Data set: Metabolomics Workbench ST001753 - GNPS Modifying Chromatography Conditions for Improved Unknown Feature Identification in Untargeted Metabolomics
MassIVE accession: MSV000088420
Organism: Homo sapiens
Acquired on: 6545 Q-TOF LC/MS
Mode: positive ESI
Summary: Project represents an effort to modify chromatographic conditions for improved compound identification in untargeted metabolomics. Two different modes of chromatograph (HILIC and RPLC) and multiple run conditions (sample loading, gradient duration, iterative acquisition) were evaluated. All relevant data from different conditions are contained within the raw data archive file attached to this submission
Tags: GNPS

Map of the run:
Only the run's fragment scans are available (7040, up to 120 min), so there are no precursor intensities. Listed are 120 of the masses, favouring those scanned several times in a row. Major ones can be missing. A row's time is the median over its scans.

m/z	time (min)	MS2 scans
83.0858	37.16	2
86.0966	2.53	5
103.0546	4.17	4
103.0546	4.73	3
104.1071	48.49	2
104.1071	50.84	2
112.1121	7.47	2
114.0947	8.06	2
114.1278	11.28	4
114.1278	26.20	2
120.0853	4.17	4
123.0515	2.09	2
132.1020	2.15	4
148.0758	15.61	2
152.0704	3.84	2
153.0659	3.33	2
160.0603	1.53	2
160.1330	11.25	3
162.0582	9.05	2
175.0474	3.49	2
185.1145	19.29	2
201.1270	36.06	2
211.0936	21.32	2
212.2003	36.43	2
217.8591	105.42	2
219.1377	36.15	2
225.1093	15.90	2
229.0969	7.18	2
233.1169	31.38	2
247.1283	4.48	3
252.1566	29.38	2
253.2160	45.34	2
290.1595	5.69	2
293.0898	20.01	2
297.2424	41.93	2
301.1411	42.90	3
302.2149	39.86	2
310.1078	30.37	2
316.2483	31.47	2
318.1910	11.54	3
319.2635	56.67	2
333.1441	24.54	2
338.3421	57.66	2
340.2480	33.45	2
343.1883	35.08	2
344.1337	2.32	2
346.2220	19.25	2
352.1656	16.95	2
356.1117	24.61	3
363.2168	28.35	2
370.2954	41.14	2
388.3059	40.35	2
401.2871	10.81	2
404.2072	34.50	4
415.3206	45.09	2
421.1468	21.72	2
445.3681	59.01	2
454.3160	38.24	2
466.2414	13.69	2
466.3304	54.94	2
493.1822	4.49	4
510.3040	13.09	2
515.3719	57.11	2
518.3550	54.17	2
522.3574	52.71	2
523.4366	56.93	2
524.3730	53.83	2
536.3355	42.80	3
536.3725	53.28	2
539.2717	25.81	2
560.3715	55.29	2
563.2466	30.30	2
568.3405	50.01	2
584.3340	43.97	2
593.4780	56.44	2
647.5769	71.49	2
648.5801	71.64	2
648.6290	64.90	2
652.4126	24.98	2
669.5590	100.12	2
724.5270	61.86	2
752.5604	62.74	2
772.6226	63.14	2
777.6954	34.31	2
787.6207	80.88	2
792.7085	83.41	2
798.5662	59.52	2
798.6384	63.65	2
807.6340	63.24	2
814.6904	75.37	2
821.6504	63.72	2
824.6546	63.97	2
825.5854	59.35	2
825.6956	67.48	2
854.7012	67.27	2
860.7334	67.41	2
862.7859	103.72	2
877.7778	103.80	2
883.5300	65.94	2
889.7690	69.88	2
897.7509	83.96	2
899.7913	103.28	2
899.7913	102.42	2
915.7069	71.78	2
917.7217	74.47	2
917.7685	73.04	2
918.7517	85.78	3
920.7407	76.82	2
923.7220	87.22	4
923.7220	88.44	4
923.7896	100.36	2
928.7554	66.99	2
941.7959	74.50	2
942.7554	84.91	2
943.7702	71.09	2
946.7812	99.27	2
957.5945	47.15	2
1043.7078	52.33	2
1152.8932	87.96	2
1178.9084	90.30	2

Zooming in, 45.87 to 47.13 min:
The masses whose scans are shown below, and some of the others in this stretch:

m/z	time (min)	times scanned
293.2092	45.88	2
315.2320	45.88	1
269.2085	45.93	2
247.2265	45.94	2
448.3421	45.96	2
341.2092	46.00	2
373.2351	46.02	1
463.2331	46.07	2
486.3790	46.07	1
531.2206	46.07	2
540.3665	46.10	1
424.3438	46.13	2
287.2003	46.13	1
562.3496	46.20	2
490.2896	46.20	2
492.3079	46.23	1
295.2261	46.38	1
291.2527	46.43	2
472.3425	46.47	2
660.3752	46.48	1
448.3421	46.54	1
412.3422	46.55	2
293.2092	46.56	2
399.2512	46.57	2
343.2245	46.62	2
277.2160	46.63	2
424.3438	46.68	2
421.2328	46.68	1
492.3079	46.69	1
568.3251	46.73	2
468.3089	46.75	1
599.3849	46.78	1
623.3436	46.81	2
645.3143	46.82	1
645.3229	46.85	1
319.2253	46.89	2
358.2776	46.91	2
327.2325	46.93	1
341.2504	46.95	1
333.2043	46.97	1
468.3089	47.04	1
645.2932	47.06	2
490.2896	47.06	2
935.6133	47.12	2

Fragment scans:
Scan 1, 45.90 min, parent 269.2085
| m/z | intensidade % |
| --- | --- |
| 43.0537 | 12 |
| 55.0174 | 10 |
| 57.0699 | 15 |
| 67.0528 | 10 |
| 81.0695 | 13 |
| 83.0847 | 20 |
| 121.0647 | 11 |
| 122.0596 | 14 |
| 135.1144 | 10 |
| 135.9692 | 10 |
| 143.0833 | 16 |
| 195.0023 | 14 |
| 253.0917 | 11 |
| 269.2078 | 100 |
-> The ion is C14H30NaO3+. This ion alone may not settle the call.

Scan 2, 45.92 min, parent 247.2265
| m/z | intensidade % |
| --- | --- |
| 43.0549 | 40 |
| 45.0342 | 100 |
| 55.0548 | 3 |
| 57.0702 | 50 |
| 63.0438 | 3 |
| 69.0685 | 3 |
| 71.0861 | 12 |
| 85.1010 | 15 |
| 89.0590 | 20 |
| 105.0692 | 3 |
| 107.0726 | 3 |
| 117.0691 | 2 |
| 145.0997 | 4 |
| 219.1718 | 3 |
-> Likely 2-(2-decoxyethoxy)ethanol, CCCCCCCCCCOCCOCCO or a close isomer (C14H30O3, [M+H]+).
Peaks: 85.1010 C6H13+ | 71.0861 C5H11+ | 57.0702 C4H9+ | 45.0342 C2H5O+ | 43.0549 C3H7+

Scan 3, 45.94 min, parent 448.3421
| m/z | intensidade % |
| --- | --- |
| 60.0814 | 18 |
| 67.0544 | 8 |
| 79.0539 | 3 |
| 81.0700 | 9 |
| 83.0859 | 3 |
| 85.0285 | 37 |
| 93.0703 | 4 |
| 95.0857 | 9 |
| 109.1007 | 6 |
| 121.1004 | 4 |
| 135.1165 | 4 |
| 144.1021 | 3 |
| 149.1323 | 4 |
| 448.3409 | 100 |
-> CAR 20:4, C27H45NO4, [M+H]+ (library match).
Peaks: 448.3409 C27H46NO4+ (precursor) | 149.1323 C11H17+ | 144.1021 C7H14NO2+ | 135.1165 C10H15+ | 121.1004 C9H13+ | 109.1007 C8H13+ | 95.0857 C7H11+ | 93.0703 C7H9+ | 85.0285 C4H5O2+ | 83.0859 C6H11+ | 81.0700 C6H9+ | 79.0539 C6H7+ | 67.0544 C5H7+ | 60.0814 C3H10N+

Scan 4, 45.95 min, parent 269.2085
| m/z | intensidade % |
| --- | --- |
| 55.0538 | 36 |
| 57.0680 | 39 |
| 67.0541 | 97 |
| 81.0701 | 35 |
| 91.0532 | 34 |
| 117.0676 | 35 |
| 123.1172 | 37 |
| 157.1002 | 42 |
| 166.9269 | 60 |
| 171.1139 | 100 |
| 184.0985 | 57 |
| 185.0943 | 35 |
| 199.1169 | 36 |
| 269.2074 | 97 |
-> Elutes with scan 2, and together they fit one molecule, C14H30O3, as [M+H]+ there and [M+Na]+ here. The ion is then C14H30NaO3+.

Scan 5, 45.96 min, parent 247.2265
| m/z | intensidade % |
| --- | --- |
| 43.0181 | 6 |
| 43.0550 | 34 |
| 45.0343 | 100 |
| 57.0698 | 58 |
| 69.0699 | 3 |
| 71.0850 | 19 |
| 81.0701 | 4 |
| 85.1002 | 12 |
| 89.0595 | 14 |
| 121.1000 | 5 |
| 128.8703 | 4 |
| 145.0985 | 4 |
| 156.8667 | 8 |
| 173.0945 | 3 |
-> Small ions: 89.0595 C4H9O2+, 85.1002 C6H13+, 71.0850 C5H11+, 57.0698 C4H9+, 43.0181 C2H3O+.

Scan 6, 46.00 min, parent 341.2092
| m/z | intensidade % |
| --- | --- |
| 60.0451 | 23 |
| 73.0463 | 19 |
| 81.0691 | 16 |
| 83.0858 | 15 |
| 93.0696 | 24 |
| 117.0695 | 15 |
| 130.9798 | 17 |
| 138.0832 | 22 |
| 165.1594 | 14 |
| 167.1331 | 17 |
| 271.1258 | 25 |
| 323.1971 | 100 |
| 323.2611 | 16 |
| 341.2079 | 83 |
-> Ion formula probably C20H30NaO3+.

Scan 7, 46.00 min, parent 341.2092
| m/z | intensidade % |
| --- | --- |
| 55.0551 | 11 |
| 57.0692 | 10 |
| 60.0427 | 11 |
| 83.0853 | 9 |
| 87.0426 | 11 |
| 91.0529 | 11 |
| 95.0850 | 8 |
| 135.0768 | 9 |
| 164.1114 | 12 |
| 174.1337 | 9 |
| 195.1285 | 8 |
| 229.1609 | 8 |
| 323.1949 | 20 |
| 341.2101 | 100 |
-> Small ions: 174.1337 C6H16N5O+, 95.0850 C7H11+, 83.0853 C6H11+, 57.0692 C4H9+.

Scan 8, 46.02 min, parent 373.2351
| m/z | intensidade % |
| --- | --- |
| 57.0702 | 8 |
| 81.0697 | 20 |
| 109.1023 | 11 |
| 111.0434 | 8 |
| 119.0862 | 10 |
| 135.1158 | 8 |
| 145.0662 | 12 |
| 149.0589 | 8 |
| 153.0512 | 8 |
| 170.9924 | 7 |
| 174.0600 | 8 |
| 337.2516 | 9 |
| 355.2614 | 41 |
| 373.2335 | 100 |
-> Ion formula probably C21H34NaO4+.

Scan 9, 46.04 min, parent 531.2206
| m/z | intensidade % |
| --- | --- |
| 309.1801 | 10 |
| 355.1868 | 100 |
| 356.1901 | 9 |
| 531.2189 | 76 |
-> C26H36NaO10+; most likely C26H36O10 as [M+Na]+. No structure assigned.
Peaks: 531.2189 C26H36NaO10+ (precursor) | 355.1868 C20H28NaO4+

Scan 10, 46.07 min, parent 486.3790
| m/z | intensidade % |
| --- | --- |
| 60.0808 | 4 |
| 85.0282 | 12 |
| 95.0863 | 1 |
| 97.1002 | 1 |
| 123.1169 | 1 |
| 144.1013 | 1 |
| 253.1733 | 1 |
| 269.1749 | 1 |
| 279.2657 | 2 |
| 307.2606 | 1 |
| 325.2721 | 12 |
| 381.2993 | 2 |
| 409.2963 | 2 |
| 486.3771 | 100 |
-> [M+H]+ of CAR 20:1;O2, C27H51NO6 (rule-based lipid annotation).
Peaks: 486.3771 C27H52NO6+ (precursor) | 381.2993 C23H41O4+ | 325.2721 C20H37O3+ | 269.1749 C15H25O4+ | 144.1013 C7H14NO2+ | 123.1169 C9H15+ | 97.1002 C7H13+ | 95.0863 C7H11+ | 85.0282 C4H5O2+ | 60.0808 C3H10N+

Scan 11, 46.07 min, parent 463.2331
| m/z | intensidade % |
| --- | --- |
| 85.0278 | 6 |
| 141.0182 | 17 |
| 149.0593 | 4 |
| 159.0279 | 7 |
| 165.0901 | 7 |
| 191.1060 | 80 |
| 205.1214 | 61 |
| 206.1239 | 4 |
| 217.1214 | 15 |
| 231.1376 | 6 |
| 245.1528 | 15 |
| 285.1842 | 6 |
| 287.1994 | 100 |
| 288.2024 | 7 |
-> The ion is C25H35O8+.
Peaks: 287.1994 C19H27O2+ | 285.1842 C19H25O2+ | 245.1528 C16H21O2+ | 231.1376 C15H19O2+ | 217.1214 C14H17O2+ | 205.1214 C13H17O2+ | 191.1060 C12H15O2+ | 165.0901 C10H13O2+ | 159.0279 C6H7O5+ | 141.0182 C6H5O4+ | 85.0278 C4H5O2+

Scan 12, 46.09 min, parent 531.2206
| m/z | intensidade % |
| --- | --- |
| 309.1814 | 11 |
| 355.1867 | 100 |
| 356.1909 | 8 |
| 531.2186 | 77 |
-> C26H36NaO10+; most likely C26H36O10 as [M+Na]+. No structure assigned.
Peaks: 531.2186 C26H36NaO10+ (precursor) | 355.1867 C20H28NaO4+ | 309.1814 C19H26NaO2+

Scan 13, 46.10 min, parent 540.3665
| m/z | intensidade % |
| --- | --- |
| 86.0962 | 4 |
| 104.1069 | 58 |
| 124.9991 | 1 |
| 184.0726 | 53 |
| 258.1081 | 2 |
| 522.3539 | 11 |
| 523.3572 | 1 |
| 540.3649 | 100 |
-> C26H55NO8P+; most likely C26H54NO8P as [M+H]+. No structure assigned. Likely class: Glycerophospholipids.
Peaks: 540.3649 C26H55NO8P+ (precursor) | 522.3539 C26H53NO7P+ (loss of H2O) | 184.0726 C5H15NO4P+ | 104.1069 C5H14NO+ | 86.0962 C5H12N+

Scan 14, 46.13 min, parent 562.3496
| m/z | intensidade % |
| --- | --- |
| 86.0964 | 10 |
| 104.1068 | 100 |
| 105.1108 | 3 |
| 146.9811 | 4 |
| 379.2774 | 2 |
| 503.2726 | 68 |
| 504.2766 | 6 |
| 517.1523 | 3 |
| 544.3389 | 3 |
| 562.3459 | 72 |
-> Tentatively the lipid LPC 18:0;O (C26H54NO8P, [M+Na]+).
Peaks: 562.3459 C26H54NNaO8P+ (precursor) | 503.2726 C23H45NaO8P+ (loss of C3H9N) | 146.9811 C2H5NaO4P+ | 104.1068 C5H14NO+ | 86.0964 C5H12N+

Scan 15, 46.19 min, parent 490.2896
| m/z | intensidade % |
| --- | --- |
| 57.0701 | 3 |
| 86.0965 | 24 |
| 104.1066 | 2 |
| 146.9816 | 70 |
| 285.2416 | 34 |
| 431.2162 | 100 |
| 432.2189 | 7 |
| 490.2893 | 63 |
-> Tentatively the lipid LPC 14:0 (C22H46NO7P, [M+Na]+).
Peaks: 490.2893 C22H46NNaO7P+ (precursor) | 431.2162 C19H37NaO7P+ (loss of C3H9N) | 285.2416 C17H33O3+ | 146.9816 C2H5NaO4P+ | 86.0965 C5H12N+

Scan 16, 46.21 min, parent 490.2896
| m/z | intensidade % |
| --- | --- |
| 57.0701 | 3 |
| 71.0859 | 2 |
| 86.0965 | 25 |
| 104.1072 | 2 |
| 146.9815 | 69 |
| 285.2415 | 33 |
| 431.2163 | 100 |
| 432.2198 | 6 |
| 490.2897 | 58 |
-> Tentatively the lipid LPC 14:0 (C22H46NO7P, [M+Na]+).
Peaks: 490.2897 C22H46NNaO7P+ (precursor) | 431.2163 C19H37NaO7P+ (loss of C3H9N) | 285.2415 C17H33O3+ | 146.9815 C2H5NaO4P+ | 86.0965 C5H12N+

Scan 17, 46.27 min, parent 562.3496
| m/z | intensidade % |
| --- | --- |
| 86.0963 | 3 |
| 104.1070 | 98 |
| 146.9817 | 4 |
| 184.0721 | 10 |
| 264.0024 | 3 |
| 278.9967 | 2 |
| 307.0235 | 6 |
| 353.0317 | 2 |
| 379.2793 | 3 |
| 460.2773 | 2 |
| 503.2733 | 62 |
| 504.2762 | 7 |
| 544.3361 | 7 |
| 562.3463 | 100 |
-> Tentatively the lipid LPC 18:0;O (C26H54NO8P, [M+Na]+).
Peaks: 562.3463 C26H54NNaO8P+ (precursor) | 544.3361 C26H52NNaO7P+ (loss of H2O) | 503.2733 C23H45NaO8P+ (loss of C3H9N) | 104.1070 C5H14NO+

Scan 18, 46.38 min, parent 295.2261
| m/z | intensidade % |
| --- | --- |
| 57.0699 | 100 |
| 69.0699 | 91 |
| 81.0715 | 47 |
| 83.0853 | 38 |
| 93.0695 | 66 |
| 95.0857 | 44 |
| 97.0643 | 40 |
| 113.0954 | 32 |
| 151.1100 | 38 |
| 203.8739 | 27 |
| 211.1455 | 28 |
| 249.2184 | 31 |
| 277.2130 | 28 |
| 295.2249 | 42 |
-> The ion is C18H31O3+.

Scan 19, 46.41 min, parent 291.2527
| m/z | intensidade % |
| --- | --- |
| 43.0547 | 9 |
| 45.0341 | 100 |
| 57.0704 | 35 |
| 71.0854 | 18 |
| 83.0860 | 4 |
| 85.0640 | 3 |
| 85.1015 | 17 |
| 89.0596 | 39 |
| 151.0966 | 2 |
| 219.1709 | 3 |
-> [M+H]+ of C16H34O4; a weak lead is 2-[2-(2-decoxyethoxy)ethoxy]ethanol, CCCCCCCCCCOCCOCCOCCO or something close to it. Likely class: Organooxygen compounds.
Peaks: 85.1015 C6H13+ | 71.0854 C5H11+ | 57.0704 C4H9+ | 45.0341 C2H5O+ | 43.0547 C3H7+

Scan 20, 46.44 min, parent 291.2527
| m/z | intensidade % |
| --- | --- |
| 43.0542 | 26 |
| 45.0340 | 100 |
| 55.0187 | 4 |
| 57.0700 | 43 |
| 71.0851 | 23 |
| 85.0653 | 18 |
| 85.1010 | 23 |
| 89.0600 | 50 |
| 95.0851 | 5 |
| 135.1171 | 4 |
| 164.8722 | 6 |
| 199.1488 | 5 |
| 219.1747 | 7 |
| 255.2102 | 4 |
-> [M+H]+ of C16H34O4; a weak lead is 2-[2-(2-decoxyethoxy)ethoxy]ethanol, CCCCCCCCCCOCCOCCOCCO or something close to it. Likely class: Organooxygen compounds.
Peaks: 135.1171 C10H15+ | 95.0851 C7H11+ | 85.1010 C6H13+ | 85.0653 C5H9O+ | 71.0851 C5H11+ | 57.0700 C4H9+ | 45.0340 C2H5O+ | 43.0542 C3H7+

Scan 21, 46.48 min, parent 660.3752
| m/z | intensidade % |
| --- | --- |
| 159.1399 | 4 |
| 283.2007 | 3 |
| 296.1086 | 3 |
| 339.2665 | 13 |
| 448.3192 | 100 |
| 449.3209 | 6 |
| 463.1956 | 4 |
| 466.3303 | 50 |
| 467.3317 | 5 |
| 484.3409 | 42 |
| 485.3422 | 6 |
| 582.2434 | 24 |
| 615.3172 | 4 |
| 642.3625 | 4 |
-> C36H54NO10+; most likely C36H53NO10 as [M+H]+. No structure assigned.
Peaks: 642.3625 C36H52NO9+ (loss of H2O) | 615.3172 C34H47O10+ (loss of C2H7N) | 484.3409 C30H46NO4+ | 466.3303 C30H44NO3+ | 448.3192 C30H42NO2+ | 339.2665 C24H35O+

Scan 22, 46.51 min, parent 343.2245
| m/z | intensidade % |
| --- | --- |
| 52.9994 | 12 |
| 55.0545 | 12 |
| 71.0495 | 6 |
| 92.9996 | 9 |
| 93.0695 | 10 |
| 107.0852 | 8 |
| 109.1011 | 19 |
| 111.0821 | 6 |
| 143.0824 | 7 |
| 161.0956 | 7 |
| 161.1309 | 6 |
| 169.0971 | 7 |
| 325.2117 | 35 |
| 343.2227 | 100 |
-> Ion formula probably C20H32NaO3+.
Peaks: 343.2227 C20H32NaO3+ (precursor) | 325.2117 C20H30NaO2+ (loss of H2O) | 161.0956 C11H13O+ | 109.1011 C8H13+ | 107.0852 C8H11+ | 93.0695 C7H9+ | 71.0495 C4H7O+ | 55.0545 C4H7+ | 52.9994 CH2NaO+

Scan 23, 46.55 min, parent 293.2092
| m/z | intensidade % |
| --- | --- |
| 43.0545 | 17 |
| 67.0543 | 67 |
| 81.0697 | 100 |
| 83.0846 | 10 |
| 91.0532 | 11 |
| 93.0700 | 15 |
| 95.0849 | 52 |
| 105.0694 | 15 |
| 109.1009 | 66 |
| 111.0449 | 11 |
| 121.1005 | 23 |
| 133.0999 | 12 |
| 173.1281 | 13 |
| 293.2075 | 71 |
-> Small ions: 121.1005 C9H13+, 109.1009 C8H13+, 105.0694 C8H9+, 95.0849 C7H11+, 93.0700 C7H9+, 81.0697 C6H9+, 67.0543 C5H7+, 43.0545 C3H7+.

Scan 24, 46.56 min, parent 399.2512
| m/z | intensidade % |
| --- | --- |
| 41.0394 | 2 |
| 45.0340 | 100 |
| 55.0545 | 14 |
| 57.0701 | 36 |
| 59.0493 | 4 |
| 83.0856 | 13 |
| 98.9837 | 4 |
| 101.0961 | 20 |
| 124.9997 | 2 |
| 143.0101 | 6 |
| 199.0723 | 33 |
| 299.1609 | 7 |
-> [M+H]+ of C18H39O7P, probably Tri(butoxyethyl)phosphate, CCCCOCCOP(=O)(OCCOCCCC)OCCOCCCC.
Peaks: 299.1609 C12H28O6P+ from *OP(=O)(OCCOCCCC)OCCOCCCC | 199.0723 C6H16O5P+ | 143.0101 C2H8O5P+ | 101.0961 C6H13O+ from *CCOCCCC | 98.9837 H4O4P+ | 83.0856 C6H11+ | 57.0701 C4H9+ from *CCCC | 55.0545 C4H7+ | 45.0340 C2H5O+
Structure candidates for C18H39O7P [M+H]+, most likely first: Tri(butoxyethyl)phosphate, CCCCOCCOP(=O)(OCCOCCCC)OCCOCCCC: 0.86 | tris[2-(2-methylpropoxy)ethyl] phosphate, CC(C)COCCOP(=O)(OCCOCC(C)C)OCCOCC(C)C: 0.05 | none of these: 0.09

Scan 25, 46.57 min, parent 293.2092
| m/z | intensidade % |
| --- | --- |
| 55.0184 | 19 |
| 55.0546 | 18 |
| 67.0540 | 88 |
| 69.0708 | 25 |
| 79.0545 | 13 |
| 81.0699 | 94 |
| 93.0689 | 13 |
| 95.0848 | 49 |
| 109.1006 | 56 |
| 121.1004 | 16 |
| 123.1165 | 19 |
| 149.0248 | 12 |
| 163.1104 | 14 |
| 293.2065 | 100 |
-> Small ions: 123.1165 C9H15+, 121.1004 C9H13+, 109.1006 C8H13+, 95.0848 C7H11+, 93.0689 C7H9+, 81.0699 C6H9+, 79.0545 C6H7+, 67.0540 C5H7+, 55.0546 C4H7+, 55.0184 C3H3O+.

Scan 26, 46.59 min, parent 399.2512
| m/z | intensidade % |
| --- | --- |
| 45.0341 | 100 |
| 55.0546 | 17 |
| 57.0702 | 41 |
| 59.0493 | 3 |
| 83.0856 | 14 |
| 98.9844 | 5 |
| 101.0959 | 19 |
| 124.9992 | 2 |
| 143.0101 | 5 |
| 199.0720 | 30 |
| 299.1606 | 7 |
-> [M+H]+ of C18H39O7P, probably Tri(butoxyethyl)phosphate, CCCCOCCOP(=O)(OCCOCCCC)OCCOCCCC.
Peaks: 299.1606 C12H28O6P+ from *OP(=O)(OCCOCCCC)OCCOCCCC | 199.0720 C6H16O5P+ | 143.0101 C2H8O5P+ | 101.0959 C6H13O+ from *CCOCCCC | 98.9844 H4O4P+ | 83.0856 C6H11+ | 57.0702 C4H9+ from *CCCC | 55.0546 C4H7+ | 45.0341 C2H5O+
Structure candidates for C18H39O7P [M+H]+, most likely first: Tri(butoxyethyl)phosphate, CCCCOCCOP(=O)(OCCOCCCC)OCCOCCCC: 0.86 | tris[2-(2-methylpropoxy)ethyl] phosphate, CC(C)COCCOP(=O)(OCCOCC(C)C)OCCOCC(C)C: 0.05 | none of these: 0.09

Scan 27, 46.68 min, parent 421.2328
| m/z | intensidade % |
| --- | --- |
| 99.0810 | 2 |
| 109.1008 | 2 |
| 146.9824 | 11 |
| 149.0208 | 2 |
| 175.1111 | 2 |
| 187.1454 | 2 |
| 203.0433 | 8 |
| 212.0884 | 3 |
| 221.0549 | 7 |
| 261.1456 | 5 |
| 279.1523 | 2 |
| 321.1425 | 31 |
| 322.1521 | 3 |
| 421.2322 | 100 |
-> Tentatively Tri(butoxyethyl)phosphate, CCCCOCCOP(=O)(OCCOCCCC)OCCOCCCC (C18H39O7P, [M+Na]+).
Peaks: 421.2322 C18H39NaO7P+ (precursor) | 321.1425 C12H27NaO6P+ | 221.0549 C6H15NaO5P+ | 203.0433 C6H13NaO4P+ | 175.1111 C12H15O+ | 146.9824 C2H5NaO4P+ | 109.1008 C8H13+ | 99.0810 C6H11O+
Structure candidates for C18H39O7P [M+Na]+, most likely first: Tri(butoxyethyl)phosphate, CCCCOCCOP(=O)(OCCOCCCC)OCCOCCCC: 0.65 | none of these: 0.35

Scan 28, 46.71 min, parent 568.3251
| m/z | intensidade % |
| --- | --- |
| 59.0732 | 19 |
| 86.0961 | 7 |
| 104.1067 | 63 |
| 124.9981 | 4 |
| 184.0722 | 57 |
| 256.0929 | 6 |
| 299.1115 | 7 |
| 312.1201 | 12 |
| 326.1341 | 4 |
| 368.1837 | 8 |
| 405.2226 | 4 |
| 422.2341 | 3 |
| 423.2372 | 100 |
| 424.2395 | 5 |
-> Tentatively the lipid PC 18:1;O2 (C26H50NO10P, [M+H]+).
Peaks: 423.2372 C23H35O7+ | 368.1837 C15H31NO7P+ | 312.1201 C11H23NO7P+ | 299.1115 C14H19O7+ | 256.0929 C8H19NO6P+ | 184.0722 C5H15NO4P+ | 104.1067 C5H14NO+ | 86.0961 C5H12N+

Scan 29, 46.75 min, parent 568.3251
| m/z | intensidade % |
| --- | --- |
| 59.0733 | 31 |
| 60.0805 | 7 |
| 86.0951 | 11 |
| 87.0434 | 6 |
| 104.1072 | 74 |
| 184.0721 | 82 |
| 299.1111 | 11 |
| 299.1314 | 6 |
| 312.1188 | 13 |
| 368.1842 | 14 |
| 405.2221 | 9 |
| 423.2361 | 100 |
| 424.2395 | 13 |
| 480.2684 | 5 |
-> Tentatively the lipid PC 18:1;O2 (C26H50NO10P, [M+H]+).
Peaks: 423.2361 C23H35O7+ | 405.2221 C16H38O9P+ | 368.1842 C15H31NO7P+ | 312.1188 C11H23NO7P+ | 299.1111 C14H19O7+ | 184.0721 C5H15NO4P+ | 104.1072 C5H14NO+ | 87.0434 C4H7O2+ | 60.0805 C3H10N+

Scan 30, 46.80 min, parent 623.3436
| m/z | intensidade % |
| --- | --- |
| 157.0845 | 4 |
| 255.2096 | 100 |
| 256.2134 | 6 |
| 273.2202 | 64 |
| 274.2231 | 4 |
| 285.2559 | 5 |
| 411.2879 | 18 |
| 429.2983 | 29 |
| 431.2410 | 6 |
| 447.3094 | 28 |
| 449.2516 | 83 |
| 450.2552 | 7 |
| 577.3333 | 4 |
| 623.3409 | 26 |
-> C33H51O11+; most likely C33H50O11 as [M+H]+. No structure assigned.
Peaks: 623.3409 C33H51O11+ (precursor) | 449.2516 C25H37O7+ | 447.3094 C27H43O5+ | 431.2410 C25H35O6+ | 429.2983 C27H41O4+ | 411.2879 C27H39O3+ | 285.2559 C21H33+ | 273.2202 C19H29O+ | 255.2096 C19H27+
Structure candidates for C33H50O11 [M+H]+, most likely first: CC1C2C(CC3C4CCC5CC(OC6OC(C(=O)O)C(O)C(O)C6O)CCC5(C)C4CCC32C)OC12CCC(C(=O)O)CO2 (in silico): 0.12 | none of these: 0.88

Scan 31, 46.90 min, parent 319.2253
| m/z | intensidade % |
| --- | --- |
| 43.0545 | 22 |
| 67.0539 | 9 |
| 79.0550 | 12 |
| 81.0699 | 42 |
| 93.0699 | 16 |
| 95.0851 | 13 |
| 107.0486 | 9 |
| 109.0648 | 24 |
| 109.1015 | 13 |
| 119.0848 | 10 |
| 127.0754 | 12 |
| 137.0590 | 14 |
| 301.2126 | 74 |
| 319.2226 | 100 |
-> Candidate ion formulas, none certain: C18H32NaO3+, score 0.17. Small ions: 127.0754 C7H11O2+, 119.0848 C9H11+, 109.1015 C8H13+, 109.0648 C7H9O+, 95.0851 C7H11+, 93.0699 C7H9+, 81.0699 C6H9+, 67.0539 C5H7+, 43.0545 C3H7+.

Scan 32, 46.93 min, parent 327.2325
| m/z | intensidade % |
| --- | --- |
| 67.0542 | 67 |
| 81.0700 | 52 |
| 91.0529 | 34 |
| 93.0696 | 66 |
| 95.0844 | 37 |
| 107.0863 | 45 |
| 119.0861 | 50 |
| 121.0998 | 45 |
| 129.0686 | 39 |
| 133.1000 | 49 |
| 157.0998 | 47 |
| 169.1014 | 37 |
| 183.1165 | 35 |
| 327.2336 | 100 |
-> Candidate ion formulas, none certain: C22H31O2+, score 0.45. Small ions: 169.1014 C13H13+, 93.0696 C7H9+, 81.0700 C6H9+, 67.0542 C5H7+.

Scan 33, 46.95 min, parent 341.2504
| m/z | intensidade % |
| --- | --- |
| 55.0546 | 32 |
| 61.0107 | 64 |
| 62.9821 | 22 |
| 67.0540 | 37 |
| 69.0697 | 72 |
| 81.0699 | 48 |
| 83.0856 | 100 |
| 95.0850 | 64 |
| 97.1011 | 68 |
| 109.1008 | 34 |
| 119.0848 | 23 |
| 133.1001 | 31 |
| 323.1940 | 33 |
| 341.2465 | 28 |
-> Candidate ion formulas, none certain: C20H37O2S+, score 0.15. Small ions: 133.1001 C10H13+, 119.0848 C9H11+, 109.1008 C8H13+, 97.1011 C7H13+, 95.0850 C7H11+, 83.0856 C6H11+, 81.0699 C6H9+, 69.0697 C5H9+, 67.0540 C5H7+, 55.0546 C4H7+.

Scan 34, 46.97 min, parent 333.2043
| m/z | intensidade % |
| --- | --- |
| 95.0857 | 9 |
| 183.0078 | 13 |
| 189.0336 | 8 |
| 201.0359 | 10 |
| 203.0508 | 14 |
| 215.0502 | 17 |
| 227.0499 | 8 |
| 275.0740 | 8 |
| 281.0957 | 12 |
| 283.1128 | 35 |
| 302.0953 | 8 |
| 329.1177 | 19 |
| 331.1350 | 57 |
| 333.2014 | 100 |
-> Small ions: 95.0857 C7H11+.

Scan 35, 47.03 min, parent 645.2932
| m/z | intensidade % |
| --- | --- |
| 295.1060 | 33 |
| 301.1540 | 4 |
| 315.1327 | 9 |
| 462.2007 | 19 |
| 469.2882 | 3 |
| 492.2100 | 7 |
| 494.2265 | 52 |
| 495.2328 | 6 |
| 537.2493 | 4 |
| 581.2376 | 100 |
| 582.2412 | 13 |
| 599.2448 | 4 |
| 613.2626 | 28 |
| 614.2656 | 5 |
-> Ion formula probably C35H41N4O8+. Likely class: Tetrapyrroles and derivatives.
Peaks: 613.2626 C34H37N4O7+ (loss of CH4O) | 581.2376 C33H33N4O6+ | 494.2265 C27H32N3O6+ | 492.2100 C27H30N3O6+ | 462.2007 C26H28N3O5+ | 315.1327 C17H19N2O4+ | 301.1540 C17H21N2O3+ | 295.1060 C17H15N2O3+

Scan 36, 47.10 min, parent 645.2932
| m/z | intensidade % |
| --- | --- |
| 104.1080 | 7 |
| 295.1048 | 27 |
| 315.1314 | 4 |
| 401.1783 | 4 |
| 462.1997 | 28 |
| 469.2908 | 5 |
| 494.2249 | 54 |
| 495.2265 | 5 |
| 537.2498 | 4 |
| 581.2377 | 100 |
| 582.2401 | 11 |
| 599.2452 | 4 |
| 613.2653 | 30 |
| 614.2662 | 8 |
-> Ion formula probably C35H41N4O8+. Likely class: Tetrapyrroles and derivatives.
Peaks: 613.2653 C34H37N4O7+ (loss of CH4O) | 581.2377 C33H33N4O6+ | 462.1997 C26H28N3O5+ | 295.1048 C14H17NO6+•

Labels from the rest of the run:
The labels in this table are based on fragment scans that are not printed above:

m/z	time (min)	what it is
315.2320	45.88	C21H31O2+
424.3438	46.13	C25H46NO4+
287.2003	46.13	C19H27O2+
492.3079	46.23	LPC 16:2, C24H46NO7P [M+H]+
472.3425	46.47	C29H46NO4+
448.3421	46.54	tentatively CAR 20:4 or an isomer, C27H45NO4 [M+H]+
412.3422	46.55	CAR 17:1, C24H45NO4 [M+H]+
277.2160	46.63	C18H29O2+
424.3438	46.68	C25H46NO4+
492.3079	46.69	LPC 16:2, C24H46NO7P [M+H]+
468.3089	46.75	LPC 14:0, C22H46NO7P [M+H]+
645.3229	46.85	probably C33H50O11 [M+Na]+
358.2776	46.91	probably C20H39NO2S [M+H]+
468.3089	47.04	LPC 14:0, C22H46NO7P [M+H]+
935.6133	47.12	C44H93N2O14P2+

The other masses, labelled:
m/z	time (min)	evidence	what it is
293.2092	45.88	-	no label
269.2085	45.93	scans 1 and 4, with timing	probably [M+Na]+ of the molecule that gives 247.2265 (likely 2-(2-decoxyethoxy)ethanol or an isomer), usually a lab contaminant
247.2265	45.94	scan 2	likely 2-(2-decoxyethoxy)ethanol or an isomer, C14H30O3 [M+H]+, usually a lab contaminant
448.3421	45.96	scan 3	putatively CAR 20:4, C27H45NO4 [M+H]+
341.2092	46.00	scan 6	tentatively C20H30NaO3+
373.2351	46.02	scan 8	tentatively C21H34NaO4+
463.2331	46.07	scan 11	C25H35O8+
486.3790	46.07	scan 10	CAR 20:1;O2, C27H51NO6 [M+H]+
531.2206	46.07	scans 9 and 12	probably C26H36O10 [M+Na]+
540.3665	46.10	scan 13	probably C26H54NO8P [M+H]+
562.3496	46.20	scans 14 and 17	tentatively LPC 18:0;O, C26H54NO8P [M+Na]+
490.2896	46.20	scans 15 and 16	tentatively LPC 14:0, C22H46NO7P [M+Na]+
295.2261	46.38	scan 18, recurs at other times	probably C18H31O3+ (perhaps background, or a peak's tail)
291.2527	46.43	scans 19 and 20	tentatively 2-[2-(2-decoxyethoxy)ethoxy]ethanol or an isomer, C16H34O4 [M+H]+, usually a lab contaminant
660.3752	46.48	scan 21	probably C36H53NO10 [M+H]+
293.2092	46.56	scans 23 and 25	no label
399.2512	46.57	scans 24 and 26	likely Tri(butoxyethyl)phosphate, C18H39O7P [M+H]+, usually a lab contaminant
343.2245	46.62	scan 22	tentatively C20H32NaO3+
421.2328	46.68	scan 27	tentatively Tri(butoxyethyl)phosphate, C18H39O7P [M+Na]+, usually a lab contaminant
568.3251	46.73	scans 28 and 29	tentatively PC 18:1;O2, C26H50NO10P [M+H]+
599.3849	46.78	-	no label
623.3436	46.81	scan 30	probably C33H50O11 [M+H]+
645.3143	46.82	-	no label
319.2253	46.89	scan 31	no label
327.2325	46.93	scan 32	no label
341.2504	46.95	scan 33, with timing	probably [M+H-NH3]+ of the molecule that gives 358.2776 (C20H39NO2S)
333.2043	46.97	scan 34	no label
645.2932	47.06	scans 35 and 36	tentatively C35H41N4O8+
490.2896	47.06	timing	probably [M+Na]+ of the molecule that gives 468.3089 (LPC 14:0)

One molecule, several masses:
- At 45.94 min, 2 masses probably come from one molecule, likely 2-(2-decoxyethoxy)ethanol or an isomer (C14H30O3), usually a lab contaminant: 247.2265 [M+H]+ and 269.2085 [M+Na]+.
- At 46.91 min, 2 masses probably come from one molecule, C20H39NO2S: 358.2776 [M+H]+ and 341.2504 [M+H-NH3]+.
- At 47.04 min, 2 masses probably come from one molecule, LPC 14:0 (C22H46NO7P): 468.3089 [M+H]+ and 490.2896 [M+Na]+.